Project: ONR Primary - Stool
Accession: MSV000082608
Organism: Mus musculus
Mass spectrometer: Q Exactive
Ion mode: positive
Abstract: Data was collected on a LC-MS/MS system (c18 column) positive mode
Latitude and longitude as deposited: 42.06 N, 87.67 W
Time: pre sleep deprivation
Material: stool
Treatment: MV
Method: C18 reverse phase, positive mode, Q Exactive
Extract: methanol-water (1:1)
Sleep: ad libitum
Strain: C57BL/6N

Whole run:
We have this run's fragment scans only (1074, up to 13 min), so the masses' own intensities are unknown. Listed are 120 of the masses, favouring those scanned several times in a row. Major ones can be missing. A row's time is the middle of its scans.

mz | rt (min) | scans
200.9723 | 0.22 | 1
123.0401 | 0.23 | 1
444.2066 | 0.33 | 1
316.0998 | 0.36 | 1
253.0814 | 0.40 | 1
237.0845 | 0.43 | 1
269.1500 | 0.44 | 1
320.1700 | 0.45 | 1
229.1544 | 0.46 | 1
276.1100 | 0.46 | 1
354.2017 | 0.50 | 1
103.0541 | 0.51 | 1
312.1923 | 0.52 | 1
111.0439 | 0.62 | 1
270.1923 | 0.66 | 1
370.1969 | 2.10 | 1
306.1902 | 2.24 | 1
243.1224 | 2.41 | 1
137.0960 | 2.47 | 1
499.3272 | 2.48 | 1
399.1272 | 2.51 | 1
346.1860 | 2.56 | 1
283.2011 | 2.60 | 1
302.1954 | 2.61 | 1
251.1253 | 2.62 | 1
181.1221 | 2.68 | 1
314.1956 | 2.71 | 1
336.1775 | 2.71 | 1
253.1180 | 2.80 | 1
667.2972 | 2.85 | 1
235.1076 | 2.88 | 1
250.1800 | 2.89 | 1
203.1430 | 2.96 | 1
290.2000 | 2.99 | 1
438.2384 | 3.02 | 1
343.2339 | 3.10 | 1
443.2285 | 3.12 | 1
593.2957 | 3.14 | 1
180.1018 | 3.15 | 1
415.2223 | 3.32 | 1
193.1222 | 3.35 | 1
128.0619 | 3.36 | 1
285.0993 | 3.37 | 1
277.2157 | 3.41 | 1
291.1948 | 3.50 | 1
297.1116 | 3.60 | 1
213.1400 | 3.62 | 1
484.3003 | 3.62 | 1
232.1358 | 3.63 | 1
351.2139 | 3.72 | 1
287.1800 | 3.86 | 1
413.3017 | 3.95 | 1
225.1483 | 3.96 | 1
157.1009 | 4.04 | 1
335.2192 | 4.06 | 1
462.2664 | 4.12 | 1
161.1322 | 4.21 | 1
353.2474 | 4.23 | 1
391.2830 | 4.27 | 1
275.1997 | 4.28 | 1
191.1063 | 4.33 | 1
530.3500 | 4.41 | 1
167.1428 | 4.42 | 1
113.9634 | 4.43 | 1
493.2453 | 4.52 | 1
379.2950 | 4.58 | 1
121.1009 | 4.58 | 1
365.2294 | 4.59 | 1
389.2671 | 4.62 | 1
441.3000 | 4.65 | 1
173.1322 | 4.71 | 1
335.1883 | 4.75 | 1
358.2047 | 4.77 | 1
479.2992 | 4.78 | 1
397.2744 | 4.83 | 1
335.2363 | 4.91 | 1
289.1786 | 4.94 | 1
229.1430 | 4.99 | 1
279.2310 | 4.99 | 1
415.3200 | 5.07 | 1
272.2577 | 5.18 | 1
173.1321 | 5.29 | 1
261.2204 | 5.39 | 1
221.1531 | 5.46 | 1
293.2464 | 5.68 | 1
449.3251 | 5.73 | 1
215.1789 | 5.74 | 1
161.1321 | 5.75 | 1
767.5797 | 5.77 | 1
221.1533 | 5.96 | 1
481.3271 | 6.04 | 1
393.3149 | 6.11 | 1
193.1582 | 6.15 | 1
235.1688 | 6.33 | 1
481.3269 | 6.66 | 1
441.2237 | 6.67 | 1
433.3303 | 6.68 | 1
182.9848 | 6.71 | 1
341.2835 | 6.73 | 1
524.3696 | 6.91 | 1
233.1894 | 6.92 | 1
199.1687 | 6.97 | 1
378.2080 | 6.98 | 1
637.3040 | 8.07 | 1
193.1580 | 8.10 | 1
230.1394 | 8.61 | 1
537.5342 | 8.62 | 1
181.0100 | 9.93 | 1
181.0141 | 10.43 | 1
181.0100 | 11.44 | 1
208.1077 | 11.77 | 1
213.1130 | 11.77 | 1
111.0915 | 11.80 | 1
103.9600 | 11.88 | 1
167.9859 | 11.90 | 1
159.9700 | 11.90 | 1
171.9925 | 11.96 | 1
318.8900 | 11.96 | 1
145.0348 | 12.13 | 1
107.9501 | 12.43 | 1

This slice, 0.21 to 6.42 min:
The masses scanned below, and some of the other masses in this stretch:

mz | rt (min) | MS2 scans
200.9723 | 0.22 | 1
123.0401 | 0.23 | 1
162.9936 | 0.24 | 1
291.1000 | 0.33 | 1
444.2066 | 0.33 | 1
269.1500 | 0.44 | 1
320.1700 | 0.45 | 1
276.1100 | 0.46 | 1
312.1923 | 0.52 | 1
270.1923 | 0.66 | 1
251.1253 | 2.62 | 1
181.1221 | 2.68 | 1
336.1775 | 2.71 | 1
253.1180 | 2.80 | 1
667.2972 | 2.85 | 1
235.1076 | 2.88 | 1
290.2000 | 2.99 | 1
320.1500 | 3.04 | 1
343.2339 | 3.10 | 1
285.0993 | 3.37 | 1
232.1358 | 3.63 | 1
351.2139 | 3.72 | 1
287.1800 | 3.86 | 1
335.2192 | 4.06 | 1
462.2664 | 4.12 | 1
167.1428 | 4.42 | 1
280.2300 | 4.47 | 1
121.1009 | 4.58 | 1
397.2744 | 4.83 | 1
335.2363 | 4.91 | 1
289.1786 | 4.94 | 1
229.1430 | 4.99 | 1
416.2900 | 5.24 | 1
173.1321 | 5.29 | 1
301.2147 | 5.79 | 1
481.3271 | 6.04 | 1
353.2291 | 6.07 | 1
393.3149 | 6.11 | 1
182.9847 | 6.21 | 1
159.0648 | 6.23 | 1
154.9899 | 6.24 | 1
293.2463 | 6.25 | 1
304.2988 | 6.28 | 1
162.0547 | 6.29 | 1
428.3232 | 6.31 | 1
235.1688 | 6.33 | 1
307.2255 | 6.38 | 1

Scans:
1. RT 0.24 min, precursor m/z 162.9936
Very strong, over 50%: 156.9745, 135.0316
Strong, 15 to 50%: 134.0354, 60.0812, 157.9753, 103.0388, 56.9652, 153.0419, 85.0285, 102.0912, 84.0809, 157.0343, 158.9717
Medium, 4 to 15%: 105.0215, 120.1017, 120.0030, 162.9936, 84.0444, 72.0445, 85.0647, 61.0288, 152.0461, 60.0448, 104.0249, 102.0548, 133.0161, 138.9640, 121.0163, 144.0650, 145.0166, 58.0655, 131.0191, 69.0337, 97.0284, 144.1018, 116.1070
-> Small ions: 85.0285 C4H5O2+. Formula: undetermined. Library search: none.

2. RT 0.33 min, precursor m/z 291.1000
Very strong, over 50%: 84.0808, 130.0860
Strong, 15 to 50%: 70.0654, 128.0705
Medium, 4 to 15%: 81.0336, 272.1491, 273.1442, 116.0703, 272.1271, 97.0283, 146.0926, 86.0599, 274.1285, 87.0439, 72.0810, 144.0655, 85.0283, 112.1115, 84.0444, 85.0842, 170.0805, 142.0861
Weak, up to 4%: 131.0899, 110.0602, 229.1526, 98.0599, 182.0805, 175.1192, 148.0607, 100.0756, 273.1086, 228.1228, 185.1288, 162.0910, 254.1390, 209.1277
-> Ion formula probably C11H19N2O5S+. (p = 0.60).
Fragment ions:
- 170.0805 C8H12NO3+
- 144.0655 C6H10NO3+
- 142.0861 C7H12NO2+
- 130.0860 C6H12NO2+
- 128.0705 C6H10NO2+
- 116.0703 C5H10NO2+
- 112.1115 C7H14N+
- 97.0283 C5H5O2+
- 87.0439 C4H7O2+
- 86.0599 C4H8NO+
- 85.0283 C4H5O2+
- 84.0808 C5H10N+
- 84.0444 C4H6NO+
- 81.0336 C5H5O+
- 72.0810 C4H10N+
- 70.0654 C4H8N+

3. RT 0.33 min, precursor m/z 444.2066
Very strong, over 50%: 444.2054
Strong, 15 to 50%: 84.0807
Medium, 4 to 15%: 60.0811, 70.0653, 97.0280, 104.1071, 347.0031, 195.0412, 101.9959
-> The ion is C17H34NO12+. A better scan would help confirm this. (p = 0.92).
Fragment ions:
- 444.2054 C17H34NO12+ (precursor)
- 104.1071 C5H14NO+
- 97.0280 C5H5O2+
- 84.0807 C5H10N+
- 70.0653 C4H8N+
- 60.0811 C3H10N+

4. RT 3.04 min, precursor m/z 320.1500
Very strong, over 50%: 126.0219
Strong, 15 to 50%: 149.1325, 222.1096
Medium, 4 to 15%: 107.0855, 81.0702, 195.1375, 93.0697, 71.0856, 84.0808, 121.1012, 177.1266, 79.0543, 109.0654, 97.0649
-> Small ions: 149.1325 C11H17+, 121.1012 C9H13+, 109.0654 C7H9O+, 107.0855 C8H11+, 97.0649 C6H9O+, 93.0697 C7H9+, 84.0808 C5H10N+, 81.0702 C6H9+, 79.0543 C6H7+, 71.0856 C5H11+. Formula: undetermined. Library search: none.

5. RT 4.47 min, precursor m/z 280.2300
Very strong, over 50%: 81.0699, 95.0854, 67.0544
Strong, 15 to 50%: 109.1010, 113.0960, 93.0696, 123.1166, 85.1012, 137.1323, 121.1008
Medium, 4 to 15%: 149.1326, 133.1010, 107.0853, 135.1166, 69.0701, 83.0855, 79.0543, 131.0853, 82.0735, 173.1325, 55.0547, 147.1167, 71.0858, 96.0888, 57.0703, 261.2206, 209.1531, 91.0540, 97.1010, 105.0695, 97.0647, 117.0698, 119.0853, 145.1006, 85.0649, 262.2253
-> Small ions: 79.0543 C6H7+, 71.0858 C5H11+, 69.0701 C5H9+, 67.0544 C5H7+, 57.0703 C4H9+, 55.0547 C4H7+. Formula: undetermined. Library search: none.

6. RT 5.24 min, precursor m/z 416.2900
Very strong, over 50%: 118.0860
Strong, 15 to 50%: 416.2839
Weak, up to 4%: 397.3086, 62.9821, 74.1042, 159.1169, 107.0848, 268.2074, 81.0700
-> Ion formula probably C24H38N3O3+. A better scan would help confirm this. (p = 0.67).
Chance of each structure for C24H37N3O3 [M+H]+:
- CC(=O)OC1CCC2(C)C(=CCC3C2CCC2(C)C(C(C)=NNC(N)=O)CCC32)C1, p=0.16
- COC1CC2C(CCC3(C)C(C(=O)Cn4ccnn4)CCC23)C2CCC(C)(O)CC12, p=0.08
- COC1CC2(C)C(C(=O)Cn3ccnn3)CCC2C2CCC3CC(O)CCC3(C)C12, p=0.04
- COC1CC2(C)C(CCC3C2CCC2(C)C(C(=O)Cn4ccnn4)CCC32)CC1O, p=0.04
- something else, p=0.68
Fragment ions:
- 118.0860 C5H12NO2+

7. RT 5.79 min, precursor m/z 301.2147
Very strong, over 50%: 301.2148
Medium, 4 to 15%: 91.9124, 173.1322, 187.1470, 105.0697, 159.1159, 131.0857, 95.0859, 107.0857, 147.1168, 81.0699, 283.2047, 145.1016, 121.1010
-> The ion is C20H29O2+. (p = 0.99). Likely class: Fatty Acyls.
Fragment ions:
- 301.2148 C20H29O2+ (precursor)
- 283.2047 C20H27O+ (H2O lost)
- 187.1470 C14H19+
- 173.1322 C13H17+
- 159.1159 C12H15+
- 147.1168 C11H15+
- 145.1016 C11H13+
- 131.0857 C10H11+
- 121.1010 C9H13+
- 107.0857 C8H11+
- 105.0697 C8H9+
- 95.0859 C7H11+
- 81.0699 C6H9+

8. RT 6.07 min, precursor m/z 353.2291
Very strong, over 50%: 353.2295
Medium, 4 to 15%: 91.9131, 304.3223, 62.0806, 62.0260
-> Ion formula probably C18H34NaO5+. Another ion of the same compound would help confirm this.

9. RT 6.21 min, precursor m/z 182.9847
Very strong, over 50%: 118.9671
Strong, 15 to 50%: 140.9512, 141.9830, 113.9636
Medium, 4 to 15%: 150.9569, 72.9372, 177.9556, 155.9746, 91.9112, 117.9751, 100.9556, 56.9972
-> Reads as inorganic or metal-containing ion. (p = 0.80)

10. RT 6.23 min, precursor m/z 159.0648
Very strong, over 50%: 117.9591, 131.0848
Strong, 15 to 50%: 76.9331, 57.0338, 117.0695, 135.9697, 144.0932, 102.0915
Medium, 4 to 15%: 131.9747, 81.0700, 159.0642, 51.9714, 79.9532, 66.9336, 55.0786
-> Reads as inorganic or metal-containing ion. A better scan would help confirm this. (p = 0.78)

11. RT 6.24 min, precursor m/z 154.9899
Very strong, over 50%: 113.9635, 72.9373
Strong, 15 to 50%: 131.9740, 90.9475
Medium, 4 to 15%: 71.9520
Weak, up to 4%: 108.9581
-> Reads as inorganic or metal-containing ion. (p = 0.80)

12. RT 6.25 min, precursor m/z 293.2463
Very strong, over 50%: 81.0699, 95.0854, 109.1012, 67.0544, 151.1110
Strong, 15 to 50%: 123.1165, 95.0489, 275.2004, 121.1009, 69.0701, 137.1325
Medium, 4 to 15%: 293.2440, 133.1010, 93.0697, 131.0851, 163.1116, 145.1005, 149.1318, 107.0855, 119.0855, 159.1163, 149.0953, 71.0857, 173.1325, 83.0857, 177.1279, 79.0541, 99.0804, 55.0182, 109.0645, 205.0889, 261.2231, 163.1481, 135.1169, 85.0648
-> Tentatively the lipid FA 18:3 methyl ester (C19H32O2, [M+H]+). (p = 0.82).
Fragment ions:
- 293.2440 C19H33O2+ (precursor)
- 177.1279 C12H17O+
- 163.1481 C12H19+
- 163.1116 C11H15O+
- 159.1163 C12H15+
- 151.1110 C10H15O+
- 149.1318 C11H17+
- 149.0953 C10H13O+
- 145.1005 C11H13+
- 137.1325 C10H17+
- 135.1169 C10H15+
- 133.1010 C10H13+
- 131.0851 C10H11+
- 123.1165 C9H15+
- 121.1009 C9H13+
- 119.0855 C9H11+
- 109.1012 C8H13+
- 109.0645 C7H9O+
- 107.0855 C8H11+
- 99.0804 C6H11O+
- 95.0854 C7H11+
- 95.0489 C6H7O+
- 93.0697 C7H9+
- 85.0648 C5H9O+
- 83.0857 C6H11+
- 81.0699 C6H9+
- 79.0541 C6H7+
- 71.0857 C5H11+
- 69.0701 C5H9+
- 67.0544 C5H7+
- 55.0182 C3H3O+

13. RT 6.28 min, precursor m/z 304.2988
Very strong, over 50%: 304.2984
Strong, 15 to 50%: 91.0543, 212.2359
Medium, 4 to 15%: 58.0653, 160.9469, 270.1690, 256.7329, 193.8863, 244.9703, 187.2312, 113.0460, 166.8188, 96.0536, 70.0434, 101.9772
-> The ion is C21H38N+.

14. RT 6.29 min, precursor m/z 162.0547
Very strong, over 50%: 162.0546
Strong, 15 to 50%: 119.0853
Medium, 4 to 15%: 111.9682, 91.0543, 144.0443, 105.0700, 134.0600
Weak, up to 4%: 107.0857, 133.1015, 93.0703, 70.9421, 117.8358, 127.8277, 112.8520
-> Likely formula C9H7NO2 ([M+H]+, ion C9H8NO2+).

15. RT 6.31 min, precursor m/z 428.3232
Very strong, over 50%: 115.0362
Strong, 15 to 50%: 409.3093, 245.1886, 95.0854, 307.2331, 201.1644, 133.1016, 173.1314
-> Ion formula probably C28H43O3+. The selected precursor is its M+1 isotope peak. (p = 0.76)

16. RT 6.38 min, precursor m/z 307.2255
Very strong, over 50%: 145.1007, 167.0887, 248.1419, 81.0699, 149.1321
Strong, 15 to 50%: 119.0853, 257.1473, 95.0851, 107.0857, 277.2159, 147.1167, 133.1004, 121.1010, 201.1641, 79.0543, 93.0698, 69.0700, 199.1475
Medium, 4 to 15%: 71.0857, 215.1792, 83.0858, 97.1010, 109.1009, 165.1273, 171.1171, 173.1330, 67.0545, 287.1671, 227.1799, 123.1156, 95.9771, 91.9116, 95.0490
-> Likely formula C19H30O3 ([M+H]+, ion C19H31O3+). (p = 0.71).
Chance of each structure for C19H30O3 [M+H]+:
- Oxandrolone, CC12COC(=O)CC1CCC1C2CCC2(C)C1CCC2(C)O, p=0.11
- CC12CCC(O)CC1CCC1C2CCC2(C)C(O)C(=O)CC12, p=0.11
- CC(=O)OC1CCC2(C)C(CCC3C(C=O)C(C)CCC32)C1, p=0.07
- CC12CCC(=O)OC1CCC1C2CCC2(C)C1CCC2(C)O, p=0.05
- 3beta-Hydroxy-homo-17a-oxa-5alpha-androstan-17-one, CC12CCC3C(CCC4CC(O)CCC43C)C1CCC(=O)O2, p=0.04
- something else, p=0.62
Fragment ions:
- 277.2159 C18H29O2+ (CH2O lost)
- 227.1799 C17H23+
- 215.1792 C16H23+ (C3H8O3 lost)
- 201.1641 C15H21+
- 173.1330 C13H17+
- 165.1273 C11H17O+
- 149.1321 C11H17+
- 147.1167 C11H15+
- 145.1007 C11H13+
- 133.1004 C10H13+
- 121.1010 C9H13+
- 119.0853 C9H11+
- 109.1009 C8H13+
- 107.0857 C8H11+
- 97.1010 C7H13+
- 95.0851 C7H11+
- 95.0490 C6H7O+
- 93.0698 C7H9+
- 83.0858 C6H11+
- 81.0699 C6H9+
- 79.0543 C6H7+
- 71.0857 C5H11+
- 69.0700 C5H9+
- 67.0545 C5H7+

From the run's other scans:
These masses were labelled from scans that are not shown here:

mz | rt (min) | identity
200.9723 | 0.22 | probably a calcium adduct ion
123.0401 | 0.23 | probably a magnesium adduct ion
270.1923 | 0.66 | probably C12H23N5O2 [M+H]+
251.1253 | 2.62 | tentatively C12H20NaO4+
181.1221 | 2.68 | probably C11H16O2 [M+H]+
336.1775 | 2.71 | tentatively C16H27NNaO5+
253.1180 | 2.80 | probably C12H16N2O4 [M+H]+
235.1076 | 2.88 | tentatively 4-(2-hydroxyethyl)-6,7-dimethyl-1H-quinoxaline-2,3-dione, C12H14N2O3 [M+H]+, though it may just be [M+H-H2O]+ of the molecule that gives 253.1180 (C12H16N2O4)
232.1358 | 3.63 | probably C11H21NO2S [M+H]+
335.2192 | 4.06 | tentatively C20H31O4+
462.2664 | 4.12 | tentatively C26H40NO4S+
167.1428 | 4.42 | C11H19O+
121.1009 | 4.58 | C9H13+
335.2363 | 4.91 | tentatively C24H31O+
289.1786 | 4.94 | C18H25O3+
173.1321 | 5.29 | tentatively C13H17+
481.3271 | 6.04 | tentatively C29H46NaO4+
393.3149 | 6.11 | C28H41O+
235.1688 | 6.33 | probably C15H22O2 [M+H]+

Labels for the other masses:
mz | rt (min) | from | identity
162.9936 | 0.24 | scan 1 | unknown
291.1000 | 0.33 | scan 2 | tentatively C11H19N2O5S+
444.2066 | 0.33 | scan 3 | probably C17H34NO12+
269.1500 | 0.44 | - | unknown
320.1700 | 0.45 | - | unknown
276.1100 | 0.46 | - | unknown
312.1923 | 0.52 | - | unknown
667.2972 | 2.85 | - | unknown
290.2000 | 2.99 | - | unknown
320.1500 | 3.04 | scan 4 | unknown
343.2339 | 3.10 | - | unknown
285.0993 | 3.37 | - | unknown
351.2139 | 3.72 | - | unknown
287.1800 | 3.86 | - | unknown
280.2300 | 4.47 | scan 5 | unknown
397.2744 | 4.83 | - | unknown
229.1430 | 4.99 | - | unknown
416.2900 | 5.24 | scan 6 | tentatively C24H38N3O3+
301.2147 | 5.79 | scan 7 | C20H29O2+
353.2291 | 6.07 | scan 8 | tentatively C18H34NaO5+
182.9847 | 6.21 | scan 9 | probably an inorganic or metal-containing ion
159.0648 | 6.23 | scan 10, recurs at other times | probably an inorganic or metal-containing ion (perhaps background, or a peak's tail)
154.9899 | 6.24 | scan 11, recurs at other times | probably an inorganic or metal-containing ion (perhaps background, or a peak's tail)
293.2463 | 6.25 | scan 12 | tentatively FA 18:3 methyl ester, C19H32O2 [M+H]+
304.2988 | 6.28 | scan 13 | probably C21H38N+
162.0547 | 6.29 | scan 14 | probably C9H7NO2 [M+H]+
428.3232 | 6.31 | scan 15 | perhaps an isotope peak of C28H43O3+
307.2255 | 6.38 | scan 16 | probably C19H30O3 [M+H]+